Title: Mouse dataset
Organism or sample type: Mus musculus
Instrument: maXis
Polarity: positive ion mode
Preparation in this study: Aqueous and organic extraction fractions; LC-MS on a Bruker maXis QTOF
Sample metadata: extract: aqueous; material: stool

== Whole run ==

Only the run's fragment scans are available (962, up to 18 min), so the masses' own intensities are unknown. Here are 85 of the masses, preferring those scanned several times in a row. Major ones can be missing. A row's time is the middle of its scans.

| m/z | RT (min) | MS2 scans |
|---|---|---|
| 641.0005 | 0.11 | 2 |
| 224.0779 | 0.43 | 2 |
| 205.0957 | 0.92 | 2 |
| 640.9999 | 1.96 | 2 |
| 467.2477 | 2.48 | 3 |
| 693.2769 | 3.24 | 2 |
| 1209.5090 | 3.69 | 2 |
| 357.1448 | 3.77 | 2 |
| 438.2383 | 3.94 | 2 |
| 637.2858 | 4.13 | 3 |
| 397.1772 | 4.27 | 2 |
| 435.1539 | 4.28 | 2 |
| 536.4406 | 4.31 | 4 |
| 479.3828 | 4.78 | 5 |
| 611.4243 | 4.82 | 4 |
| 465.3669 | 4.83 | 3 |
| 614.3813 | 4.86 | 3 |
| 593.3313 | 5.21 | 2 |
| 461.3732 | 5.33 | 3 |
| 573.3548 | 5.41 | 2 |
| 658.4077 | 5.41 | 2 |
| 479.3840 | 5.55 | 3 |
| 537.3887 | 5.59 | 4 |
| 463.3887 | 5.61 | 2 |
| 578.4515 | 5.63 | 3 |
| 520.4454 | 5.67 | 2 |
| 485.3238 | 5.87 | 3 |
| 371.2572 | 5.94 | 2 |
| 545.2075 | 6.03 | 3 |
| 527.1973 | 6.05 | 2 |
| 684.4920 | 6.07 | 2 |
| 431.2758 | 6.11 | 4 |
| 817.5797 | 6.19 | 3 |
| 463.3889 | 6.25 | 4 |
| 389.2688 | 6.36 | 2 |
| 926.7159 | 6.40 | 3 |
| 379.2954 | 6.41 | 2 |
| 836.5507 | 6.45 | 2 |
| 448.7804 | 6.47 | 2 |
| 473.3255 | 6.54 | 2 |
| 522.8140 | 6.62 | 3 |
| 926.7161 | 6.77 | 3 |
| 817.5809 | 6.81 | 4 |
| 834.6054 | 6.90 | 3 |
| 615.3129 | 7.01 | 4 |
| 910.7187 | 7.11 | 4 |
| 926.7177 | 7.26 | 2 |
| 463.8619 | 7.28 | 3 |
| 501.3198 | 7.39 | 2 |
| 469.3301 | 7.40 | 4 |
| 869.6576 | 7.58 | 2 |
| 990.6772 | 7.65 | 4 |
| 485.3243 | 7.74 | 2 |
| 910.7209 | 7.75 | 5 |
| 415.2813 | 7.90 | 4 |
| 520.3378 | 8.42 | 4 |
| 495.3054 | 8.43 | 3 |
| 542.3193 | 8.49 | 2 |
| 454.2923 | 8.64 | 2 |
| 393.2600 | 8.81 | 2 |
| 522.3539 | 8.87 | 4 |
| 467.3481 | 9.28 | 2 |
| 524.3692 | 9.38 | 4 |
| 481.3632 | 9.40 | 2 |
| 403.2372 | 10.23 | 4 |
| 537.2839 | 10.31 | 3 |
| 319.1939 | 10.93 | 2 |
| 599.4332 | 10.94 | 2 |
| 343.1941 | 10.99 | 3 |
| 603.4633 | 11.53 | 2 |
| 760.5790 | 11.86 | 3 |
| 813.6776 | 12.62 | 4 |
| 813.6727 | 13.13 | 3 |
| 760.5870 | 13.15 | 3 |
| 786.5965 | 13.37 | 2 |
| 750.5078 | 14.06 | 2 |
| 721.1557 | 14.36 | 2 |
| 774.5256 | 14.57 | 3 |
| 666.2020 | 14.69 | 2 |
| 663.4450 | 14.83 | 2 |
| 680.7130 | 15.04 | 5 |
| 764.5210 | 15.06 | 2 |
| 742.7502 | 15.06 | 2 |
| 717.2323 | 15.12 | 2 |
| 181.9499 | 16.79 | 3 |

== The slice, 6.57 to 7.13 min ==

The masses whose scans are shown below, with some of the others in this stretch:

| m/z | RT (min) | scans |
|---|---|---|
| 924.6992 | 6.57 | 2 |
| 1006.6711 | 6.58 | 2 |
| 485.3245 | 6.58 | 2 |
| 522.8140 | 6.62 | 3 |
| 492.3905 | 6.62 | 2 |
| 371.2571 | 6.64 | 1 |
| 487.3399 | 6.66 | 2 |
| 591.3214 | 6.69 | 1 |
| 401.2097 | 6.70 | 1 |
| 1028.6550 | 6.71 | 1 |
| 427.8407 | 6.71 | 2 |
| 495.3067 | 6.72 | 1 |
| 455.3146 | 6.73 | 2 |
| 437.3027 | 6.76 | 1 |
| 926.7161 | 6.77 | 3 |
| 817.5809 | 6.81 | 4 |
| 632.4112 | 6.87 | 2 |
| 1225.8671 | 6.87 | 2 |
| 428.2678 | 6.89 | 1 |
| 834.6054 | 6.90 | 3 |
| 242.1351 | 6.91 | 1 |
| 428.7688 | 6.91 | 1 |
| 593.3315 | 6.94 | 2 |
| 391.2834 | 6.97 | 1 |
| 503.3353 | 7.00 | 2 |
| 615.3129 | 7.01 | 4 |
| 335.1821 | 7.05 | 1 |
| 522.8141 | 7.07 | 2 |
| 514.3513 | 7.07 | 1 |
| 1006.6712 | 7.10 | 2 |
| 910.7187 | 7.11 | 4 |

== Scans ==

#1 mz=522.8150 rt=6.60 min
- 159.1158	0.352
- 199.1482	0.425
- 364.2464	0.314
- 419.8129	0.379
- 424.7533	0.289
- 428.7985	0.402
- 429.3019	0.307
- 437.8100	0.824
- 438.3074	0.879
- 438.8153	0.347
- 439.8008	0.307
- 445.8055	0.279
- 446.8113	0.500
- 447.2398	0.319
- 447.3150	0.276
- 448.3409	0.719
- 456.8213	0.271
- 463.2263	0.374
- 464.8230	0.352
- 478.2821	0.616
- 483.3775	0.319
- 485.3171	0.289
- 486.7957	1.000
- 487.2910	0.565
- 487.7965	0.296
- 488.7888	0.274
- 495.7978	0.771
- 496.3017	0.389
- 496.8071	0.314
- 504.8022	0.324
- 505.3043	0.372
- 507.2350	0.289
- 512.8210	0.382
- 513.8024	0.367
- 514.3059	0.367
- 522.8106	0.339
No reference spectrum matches. No confident formula. Mass differences fit H2O to 504.8022, 2 H2O to 486.7957. By mass alone: 159.1158 C12H15+.

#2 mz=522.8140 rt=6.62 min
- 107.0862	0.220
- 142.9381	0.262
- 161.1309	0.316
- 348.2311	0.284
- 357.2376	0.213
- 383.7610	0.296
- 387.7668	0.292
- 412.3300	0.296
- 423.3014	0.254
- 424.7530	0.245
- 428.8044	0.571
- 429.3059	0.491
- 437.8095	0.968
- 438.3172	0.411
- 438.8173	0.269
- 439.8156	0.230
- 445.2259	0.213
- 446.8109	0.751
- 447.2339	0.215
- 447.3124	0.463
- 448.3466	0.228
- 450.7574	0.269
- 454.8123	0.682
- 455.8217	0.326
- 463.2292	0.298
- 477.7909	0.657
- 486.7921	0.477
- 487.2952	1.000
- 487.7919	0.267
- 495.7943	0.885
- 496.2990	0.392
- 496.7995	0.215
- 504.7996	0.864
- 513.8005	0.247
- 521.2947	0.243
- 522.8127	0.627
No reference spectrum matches. No confident formula. Mass differences fit 2 H2O to 486.7921, CH3NO to 477.7909. By mass alone: 107.0862 C8H11+.

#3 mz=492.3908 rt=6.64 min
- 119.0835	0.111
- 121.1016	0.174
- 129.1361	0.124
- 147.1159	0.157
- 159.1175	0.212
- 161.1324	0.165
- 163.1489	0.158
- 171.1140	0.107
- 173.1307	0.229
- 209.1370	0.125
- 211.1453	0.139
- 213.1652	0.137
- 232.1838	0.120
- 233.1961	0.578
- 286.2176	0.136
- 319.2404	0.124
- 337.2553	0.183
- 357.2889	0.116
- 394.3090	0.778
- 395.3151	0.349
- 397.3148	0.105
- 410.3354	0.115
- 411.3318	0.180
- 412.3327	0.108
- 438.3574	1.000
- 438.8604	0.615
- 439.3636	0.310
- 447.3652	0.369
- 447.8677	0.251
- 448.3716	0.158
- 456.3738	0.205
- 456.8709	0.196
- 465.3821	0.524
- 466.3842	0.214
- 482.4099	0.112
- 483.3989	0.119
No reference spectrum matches. No confident formula. Mass differences fit 3 H2O to 438.3574. By mass alone: 161.1324 C12H17+, 147.1159 C11H15+, 121.1016 C9H13+.

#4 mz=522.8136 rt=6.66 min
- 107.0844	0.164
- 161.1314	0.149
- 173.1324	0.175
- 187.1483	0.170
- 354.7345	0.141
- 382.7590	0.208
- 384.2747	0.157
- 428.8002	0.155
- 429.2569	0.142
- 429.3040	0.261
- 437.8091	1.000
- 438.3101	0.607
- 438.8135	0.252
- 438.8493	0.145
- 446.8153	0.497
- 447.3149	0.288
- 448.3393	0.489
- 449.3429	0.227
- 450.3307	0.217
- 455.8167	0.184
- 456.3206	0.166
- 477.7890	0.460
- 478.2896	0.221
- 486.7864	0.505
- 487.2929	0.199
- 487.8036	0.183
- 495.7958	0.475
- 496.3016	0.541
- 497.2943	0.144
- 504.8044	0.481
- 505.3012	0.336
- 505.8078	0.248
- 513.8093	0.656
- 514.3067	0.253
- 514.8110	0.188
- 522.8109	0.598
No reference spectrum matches. No confident formula. Mass differences fit H2O to 504.8044, CH3NO to 477.7890. By mass alone: 173.1324 C13H17+, 161.1314 C12H17+.

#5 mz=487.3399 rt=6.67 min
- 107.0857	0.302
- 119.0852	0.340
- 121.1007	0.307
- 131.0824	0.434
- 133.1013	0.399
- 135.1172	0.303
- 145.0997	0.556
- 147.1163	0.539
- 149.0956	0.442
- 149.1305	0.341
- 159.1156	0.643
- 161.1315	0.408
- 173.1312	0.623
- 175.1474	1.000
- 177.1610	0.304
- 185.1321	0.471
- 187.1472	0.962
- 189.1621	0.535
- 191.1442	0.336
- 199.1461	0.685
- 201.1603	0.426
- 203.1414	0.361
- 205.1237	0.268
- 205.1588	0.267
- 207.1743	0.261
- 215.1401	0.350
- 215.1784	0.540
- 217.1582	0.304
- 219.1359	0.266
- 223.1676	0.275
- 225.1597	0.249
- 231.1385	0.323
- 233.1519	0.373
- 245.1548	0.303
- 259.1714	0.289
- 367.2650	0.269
Likely formula C30H46O5 ([M+H]+, ion C30H47O5+). Estimated probability 0.82.
Peaks: 233.1519 C15H21O2+; 231.1385 C15H19O2+; 223.1676 C14H23O2+; 219.1359 C14H19O2+; 217.1582 C15H21O+; 215.1784 C16H23+; 207.1743 C14H23O+; 205.1588 C14H21O+; 203.1414 C14H19O+; 199.1461 C15H19+; 189.1621 C14H21+; 187.1472 C14H19+; 185.1321 C14H17+; 175.1474 C13H19+; 173.1312 C13H17+; 161.1315 C12H17+; 159.1156 C12H15+; 149.1305 C11H17+; 149.0956 C10H13O+; 147.1163 C11H15+; 145.0997 C11H13+; 135.1172 C10H15+; 133.1013 C10H13+; 121.1007 C9H13+; 119.0852 C9H11+; 107.0857 C8H11+

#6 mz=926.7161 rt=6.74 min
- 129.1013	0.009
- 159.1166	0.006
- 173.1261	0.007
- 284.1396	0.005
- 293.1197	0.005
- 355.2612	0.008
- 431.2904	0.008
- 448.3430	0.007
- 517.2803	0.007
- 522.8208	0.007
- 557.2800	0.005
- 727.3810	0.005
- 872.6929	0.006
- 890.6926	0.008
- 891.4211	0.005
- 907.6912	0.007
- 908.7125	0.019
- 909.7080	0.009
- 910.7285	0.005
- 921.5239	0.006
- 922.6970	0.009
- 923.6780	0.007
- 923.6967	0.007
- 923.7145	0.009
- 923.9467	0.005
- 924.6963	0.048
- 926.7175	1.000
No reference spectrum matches. No confident formula. Mass differences fit 2 H2O to 890.6926. By mass alone: 159.1166 C12H15+.

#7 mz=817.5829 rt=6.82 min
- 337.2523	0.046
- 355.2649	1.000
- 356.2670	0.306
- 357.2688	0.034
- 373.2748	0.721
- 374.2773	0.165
The ion is C48H81O10+.

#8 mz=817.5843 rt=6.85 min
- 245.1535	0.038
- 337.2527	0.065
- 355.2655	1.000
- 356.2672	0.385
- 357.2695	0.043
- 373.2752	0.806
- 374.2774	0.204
The ion is C48H81O10+.

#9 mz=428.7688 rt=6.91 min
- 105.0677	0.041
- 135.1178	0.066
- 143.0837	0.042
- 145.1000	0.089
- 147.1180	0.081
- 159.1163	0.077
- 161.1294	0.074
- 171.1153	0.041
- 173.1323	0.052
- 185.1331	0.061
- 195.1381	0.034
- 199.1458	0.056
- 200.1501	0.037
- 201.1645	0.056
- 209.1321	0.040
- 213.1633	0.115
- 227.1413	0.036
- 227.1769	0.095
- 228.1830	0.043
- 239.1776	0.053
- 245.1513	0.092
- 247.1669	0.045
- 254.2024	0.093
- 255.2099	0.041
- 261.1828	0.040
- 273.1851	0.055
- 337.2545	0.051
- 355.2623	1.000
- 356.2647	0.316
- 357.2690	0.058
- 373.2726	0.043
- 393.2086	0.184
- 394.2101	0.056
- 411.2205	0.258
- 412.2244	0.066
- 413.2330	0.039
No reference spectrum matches. No confident formula. By mass alone: 173.1323 C13H17+, 159.1163 C12H15+.

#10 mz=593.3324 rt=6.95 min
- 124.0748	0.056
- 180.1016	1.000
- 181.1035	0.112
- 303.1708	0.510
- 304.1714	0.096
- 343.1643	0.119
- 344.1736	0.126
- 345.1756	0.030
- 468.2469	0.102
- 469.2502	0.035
Tentatively Urobilinogen, CCC1=C(C)C(Cc2[nH]c(Cc3[nH]c(CC4NC(=O)C(C)=C4CC)c(C)c3CCC(=O)O)c(CCC(=O)O)c2C)NC1=O (C33H44N4O6, [M+H]+). Estimated probability 0.64.
Ranked candidates for C33H44N4O6 [M+H]+: Urobilinogen, CCC1=C(C)C(Cc2[nH]c(Cc3[nH]c(CC4NC(=O)C(C)=C4CC)c(C)c3CCC(=O)O)c(CCC(=O)O)c2C)NC1=O, p=64%; CCC1=C(C)C(Cc2[nH]c(Cc3[nH]c(CC4NC(=O)C(CC)=C4C)c(C)c3CCC(=O)O)c(CCC(=O)O)c2C)NC1=O, p=6%; none of these, p=30%
Peaks: 468.2469 C26H34N3O5+ (C7H11NO lost); 344.1736 C22H22N3O+; 343.1643 C19H23N2O4+; 180.1016 C10H14NO2+; 124.0748 C7H10NO+

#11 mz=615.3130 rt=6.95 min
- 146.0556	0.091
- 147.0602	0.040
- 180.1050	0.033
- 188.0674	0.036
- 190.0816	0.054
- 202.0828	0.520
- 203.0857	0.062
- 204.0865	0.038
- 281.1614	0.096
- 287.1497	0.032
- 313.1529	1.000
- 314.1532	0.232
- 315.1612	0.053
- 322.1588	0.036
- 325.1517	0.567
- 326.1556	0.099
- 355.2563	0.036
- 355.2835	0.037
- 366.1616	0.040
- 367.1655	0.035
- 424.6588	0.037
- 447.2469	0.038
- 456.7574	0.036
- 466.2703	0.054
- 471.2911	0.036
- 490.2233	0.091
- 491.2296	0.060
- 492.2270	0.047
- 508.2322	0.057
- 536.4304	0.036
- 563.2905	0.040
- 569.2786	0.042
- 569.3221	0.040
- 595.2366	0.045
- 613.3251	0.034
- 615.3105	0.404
Appears at about the same time as scan 10, and together they fit one molecule, C33H44N4O6, as [M+H]+ there and [M+Na]+ here. Tentatively Urobilinogen, CCC1=C(C)C(Cc2[nH]c(Cc3[nH]c(CC4NC(=O)C(C)=C4CC)c(C)c3CCC(=O)O)c(CCC(=O)O)c2C)NC1=O (C33H44N4O6, [M+Na]+). Estimated probability 0.70. Class: Tetrapyrroles and derivatives.
Ranked candidates for C33H44N4O6 [M+Na]+: Urobilinogen, CCC1=C(C)C(Cc2[nH]c(Cc3[nH]c(CC4NC(=O)C(C)=C4CC)c(C)c3CCC(=O)O)c(CCC(=O)O)c2C)NC1=O, p=70%; CCC1=C(C)C(Cc2[nH]c(Cc3[nH]c(CC4NC(=O)C(CC)=C4C)c(C)c3CCC(=O)O)c(CCC(=O)O)c2C)NC1=O, p=8%; none of these, p=22%
Peaks: 615.3105 C33H44N4NaO6+ (precursor); 492.2270 C31H30N3O3+; 490.2233 C29H32NO6+ (C4H12N3Na lost); 314.1532 C22H20NO+; 146.0556 C4H8N3O3+

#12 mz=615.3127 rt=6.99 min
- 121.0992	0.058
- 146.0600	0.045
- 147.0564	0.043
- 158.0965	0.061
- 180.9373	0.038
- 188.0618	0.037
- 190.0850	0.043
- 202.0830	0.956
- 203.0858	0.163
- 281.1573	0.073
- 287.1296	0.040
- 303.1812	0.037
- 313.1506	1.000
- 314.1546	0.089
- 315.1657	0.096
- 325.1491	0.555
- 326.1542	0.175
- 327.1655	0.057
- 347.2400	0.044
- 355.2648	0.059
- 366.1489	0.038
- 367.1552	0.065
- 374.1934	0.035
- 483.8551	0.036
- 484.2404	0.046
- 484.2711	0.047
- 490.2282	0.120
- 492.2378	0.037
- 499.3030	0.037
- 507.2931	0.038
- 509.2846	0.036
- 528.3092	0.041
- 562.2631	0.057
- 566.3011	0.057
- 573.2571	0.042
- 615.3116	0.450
Elutes with scan 10, and together they fit one molecule, C33H44N4O6, as [M+H]+ there and [M+Na]+ here. Tentatively Urobilinogen, CCC1=C(C)C(Cc2[nH]c(Cc3[nH]c(CC4NC(=O)C(C)=C4CC)c(C)c3CCC(=O)O)c(CCC(=O)O)c2C)NC1=O (C33H44N4O6, [M+Na]+). Estimated probability 0.53.
Ranked candidates for C33H44N4O6 [M+Na]+: Urobilinogen, CCC1=C(C)C(Cc2[nH]c(Cc3[nH]c(CC4NC(=O)C(C)=C4CC)c(C)c3CCC(=O)O)c(CCC(=O)O)c2C)NC1=O, p=53%; CCC1=C(C)C(Cc2[nH]c(Cc3[nH]c(CC4NC(=O)C(CC)=C4C)c(C)c3CCC(=O)O)c(CCC(=O)O)c2C)NC1=O, p=16%; none of these, p=31%
Peaks: 615.3116 C33H44N4NaO6+ (precursor); 528.3092 C32H43NNaO4+ (CHN3O2 lost); 281.1573 C11H22N4NaO3+; 202.0830 C10H13NNaO2+; 190.0850 C11H12NO2+; 158.0965 C11H12N+; 146.0600 C9H8NO+

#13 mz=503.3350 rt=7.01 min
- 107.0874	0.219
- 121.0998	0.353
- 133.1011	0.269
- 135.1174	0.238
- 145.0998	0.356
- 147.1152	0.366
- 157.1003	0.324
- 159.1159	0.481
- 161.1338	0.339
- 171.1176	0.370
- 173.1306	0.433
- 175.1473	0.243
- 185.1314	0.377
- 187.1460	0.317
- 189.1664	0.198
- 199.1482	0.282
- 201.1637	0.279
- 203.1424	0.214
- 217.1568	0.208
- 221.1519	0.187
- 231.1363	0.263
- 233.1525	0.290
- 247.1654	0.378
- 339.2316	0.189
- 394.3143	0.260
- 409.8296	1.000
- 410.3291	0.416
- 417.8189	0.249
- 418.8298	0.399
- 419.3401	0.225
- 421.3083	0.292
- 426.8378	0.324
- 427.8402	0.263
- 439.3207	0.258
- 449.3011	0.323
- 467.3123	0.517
The ion is C30H47O6+. Estimated probability 0.97.
Peaks: 467.3123 C30H43O4+ (2 H2O lost); 449.3011 C30H41O3+ (3 H2O lost); 439.3207 C29H43O3+ (CH2O2 + H2O lost); 421.3083 C29H41O2+; 339.2316 C23H31O2+ (C7H16O4 lost); 233.1525 C15H21O2+; 231.1363 C15H19O2+; 221.1519 C14H21O2+; 217.1568 C15H21O+; 203.1424 C14H19O+; 201.1637 C15H21+; 199.1482 C15H19+; 187.1460 C14H19+; 185.1314 C14H17+; 175.1473 C13H19+; 173.1306 C13H17+; 159.1159 C12H15+; 157.1003 C12H13+; 147.1152 C11H15+; 145.0998 C11H13+; 135.1174 C10H15+; 133.1011 C10H13+; 121.0998 C9H13+

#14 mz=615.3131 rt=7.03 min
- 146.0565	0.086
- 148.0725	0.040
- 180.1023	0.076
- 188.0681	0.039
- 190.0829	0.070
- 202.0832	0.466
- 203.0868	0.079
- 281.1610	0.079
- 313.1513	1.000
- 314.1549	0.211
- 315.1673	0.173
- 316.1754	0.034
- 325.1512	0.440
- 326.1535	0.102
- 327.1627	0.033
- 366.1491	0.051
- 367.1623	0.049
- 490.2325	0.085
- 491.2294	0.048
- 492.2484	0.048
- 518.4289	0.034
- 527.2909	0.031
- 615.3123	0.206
Appears at about the same time as scan 10, and together they fit one molecule, C33H44N4O6, as [M+H]+ there and [M+Na]+ here. Tentatively Urobilinogen, CCC1=C(C)C(Cc2[nH]c(Cc3[nH]c(CC4NC(=O)C(C)=C4CC)c(C)c3CCC(=O)O)c(CCC(=O)O)c2C)NC1=O (C33H44N4O6, [M+Na]+). Estimated probability 0.56.
Ranked candidates for C33H44N4O6 [M+Na]+: Urobilinogen, CCC1=C(C)C(Cc2[nH]c(Cc3[nH]c(CC4NC(=O)C(C)=C4CC)c(C)c3CCC(=O)O)c(CCC(=O)O)c2C)NC1=O, p=56%; CCC1=C(C)C(Cc2[nH]c(Cc3[nH]c(CC4NC(=O)C(CC)=C4C)c(C)c3CCC(=O)O)c(CCC(=O)O)c2C)NC1=O, p=16%; none of these, p=28%
Peaks: 615.3123 C33H44N4NaO6+ (precursor); 202.0832 C10H13NNaO2+; 190.0829 C9H13NNaO2+; 180.1023 C10H14NO2+

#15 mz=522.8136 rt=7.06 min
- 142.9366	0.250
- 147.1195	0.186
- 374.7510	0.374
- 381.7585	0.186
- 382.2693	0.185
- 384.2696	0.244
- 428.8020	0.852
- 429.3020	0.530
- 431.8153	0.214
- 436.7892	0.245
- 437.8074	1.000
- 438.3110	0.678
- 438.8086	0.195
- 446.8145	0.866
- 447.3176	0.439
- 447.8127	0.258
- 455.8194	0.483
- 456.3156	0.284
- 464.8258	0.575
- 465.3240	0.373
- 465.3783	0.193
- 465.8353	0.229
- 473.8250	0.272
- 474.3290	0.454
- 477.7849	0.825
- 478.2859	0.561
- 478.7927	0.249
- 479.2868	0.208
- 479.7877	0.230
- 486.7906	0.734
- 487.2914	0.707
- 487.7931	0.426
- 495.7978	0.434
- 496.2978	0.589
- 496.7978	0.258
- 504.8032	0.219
Reads as inorganic or metal-containing ion. Estimated probability 0.80.

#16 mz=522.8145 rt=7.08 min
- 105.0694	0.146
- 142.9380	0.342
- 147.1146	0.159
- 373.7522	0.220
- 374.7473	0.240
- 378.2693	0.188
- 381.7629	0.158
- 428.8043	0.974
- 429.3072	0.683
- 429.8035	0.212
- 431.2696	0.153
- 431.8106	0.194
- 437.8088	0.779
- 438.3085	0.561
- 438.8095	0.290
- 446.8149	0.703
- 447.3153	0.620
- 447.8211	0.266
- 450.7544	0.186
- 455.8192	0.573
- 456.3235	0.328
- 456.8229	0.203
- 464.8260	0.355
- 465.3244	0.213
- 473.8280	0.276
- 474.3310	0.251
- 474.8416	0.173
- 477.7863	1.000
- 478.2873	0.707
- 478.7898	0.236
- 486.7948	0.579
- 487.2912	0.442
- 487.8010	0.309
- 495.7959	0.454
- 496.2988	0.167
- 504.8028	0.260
Reads as inorganic or metal-containing ion. Estimated probability 0.80.

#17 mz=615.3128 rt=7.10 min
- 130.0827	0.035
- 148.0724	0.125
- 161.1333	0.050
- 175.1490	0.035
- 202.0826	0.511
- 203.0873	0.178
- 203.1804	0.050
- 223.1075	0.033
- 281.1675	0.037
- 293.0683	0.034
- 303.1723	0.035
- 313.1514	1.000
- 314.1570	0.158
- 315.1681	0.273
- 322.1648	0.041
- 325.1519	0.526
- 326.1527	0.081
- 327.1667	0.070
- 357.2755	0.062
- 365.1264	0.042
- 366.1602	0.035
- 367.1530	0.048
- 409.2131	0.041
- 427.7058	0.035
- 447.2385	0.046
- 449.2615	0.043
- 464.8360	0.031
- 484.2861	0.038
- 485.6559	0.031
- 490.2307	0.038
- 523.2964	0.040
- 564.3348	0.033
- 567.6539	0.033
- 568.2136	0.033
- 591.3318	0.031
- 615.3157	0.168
Appears at about the same time as scan 10, and together they fit one molecule, C33H44N4O6, as [M+H]+ there and [M+Na]+ here. Tentatively Urobilinogen, CCC1=C(C)C(Cc2[nH]c(Cc3[nH]c(CC4NC(=O)C(C)=C4CC)c(C)c3CCC(=O)O)c(CCC(=O)O)c2C)NC1=O (C33H44N4O6, [M+Na]+). Estimated probability 0.54.
Ranked candidates for C33H44N4O6 [M+Na]+: Urobilinogen, CCC1=C(C)C(Cc2[nH]c(Cc3[nH]c(CC4NC(=O)C(C)=C4CC)c(C)c3CCC(=O)O)c(CCC(=O)O)c2C)NC1=O, p=54%; CCC1=C(C)C(Cc2[nH]c(Cc3[nH]c(CC4NC(=O)C(CC)=C4C)c(C)c3CCC(=O)O)c(CCC(=O)O)c2C)NC1=O, p=16%; none of these, p=30%
Peaks: 615.3157 C33H44N4NaO6+ (precursor); 365.1264 C22H18N2NaO2+; 322.1648 C17H24NO5+; 148.0724 C7H11NNaO+

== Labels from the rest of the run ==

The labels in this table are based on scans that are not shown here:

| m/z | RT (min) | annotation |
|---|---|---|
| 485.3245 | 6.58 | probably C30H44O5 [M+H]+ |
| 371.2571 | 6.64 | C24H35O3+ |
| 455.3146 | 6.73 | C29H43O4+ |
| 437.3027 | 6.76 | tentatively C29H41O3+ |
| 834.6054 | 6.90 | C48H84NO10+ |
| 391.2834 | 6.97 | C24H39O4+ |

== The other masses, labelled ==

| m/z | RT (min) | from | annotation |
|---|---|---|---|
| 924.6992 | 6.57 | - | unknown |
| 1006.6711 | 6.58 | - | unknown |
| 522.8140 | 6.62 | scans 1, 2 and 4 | unknown |
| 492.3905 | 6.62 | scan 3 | unknown |
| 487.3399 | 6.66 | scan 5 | probably C30H46O5 [M+H]+ |
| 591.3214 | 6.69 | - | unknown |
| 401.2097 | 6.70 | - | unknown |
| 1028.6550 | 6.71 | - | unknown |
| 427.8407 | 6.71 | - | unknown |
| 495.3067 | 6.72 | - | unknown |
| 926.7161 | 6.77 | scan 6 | unknown |
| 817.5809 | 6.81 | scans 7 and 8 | probably C48H81O10+ |
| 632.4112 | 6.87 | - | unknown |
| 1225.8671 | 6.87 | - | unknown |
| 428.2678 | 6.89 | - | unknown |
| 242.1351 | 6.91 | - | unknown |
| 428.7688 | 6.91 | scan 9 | unknown |
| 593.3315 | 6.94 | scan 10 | tentatively Urobilinogen, C33H44N4O6 [M+H]+ |
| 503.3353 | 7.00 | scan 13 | C30H47O6+ |
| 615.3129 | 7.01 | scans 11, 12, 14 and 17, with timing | probably [M+Na]+ of the molecule that gives 593.3315 (tentatively Urobilinogen) |
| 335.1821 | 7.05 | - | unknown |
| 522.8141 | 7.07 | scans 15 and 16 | probably an inorganic or metal-containing ion |
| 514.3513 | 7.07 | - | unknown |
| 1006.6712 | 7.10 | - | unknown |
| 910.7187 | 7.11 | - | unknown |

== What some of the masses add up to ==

- At 6.94 min, 2 masses probably come from one molecule, tentatively Urobilinogen (C33H44N4O6): 593.3315 [M+H]+ and 615.3129 [M+Na]+.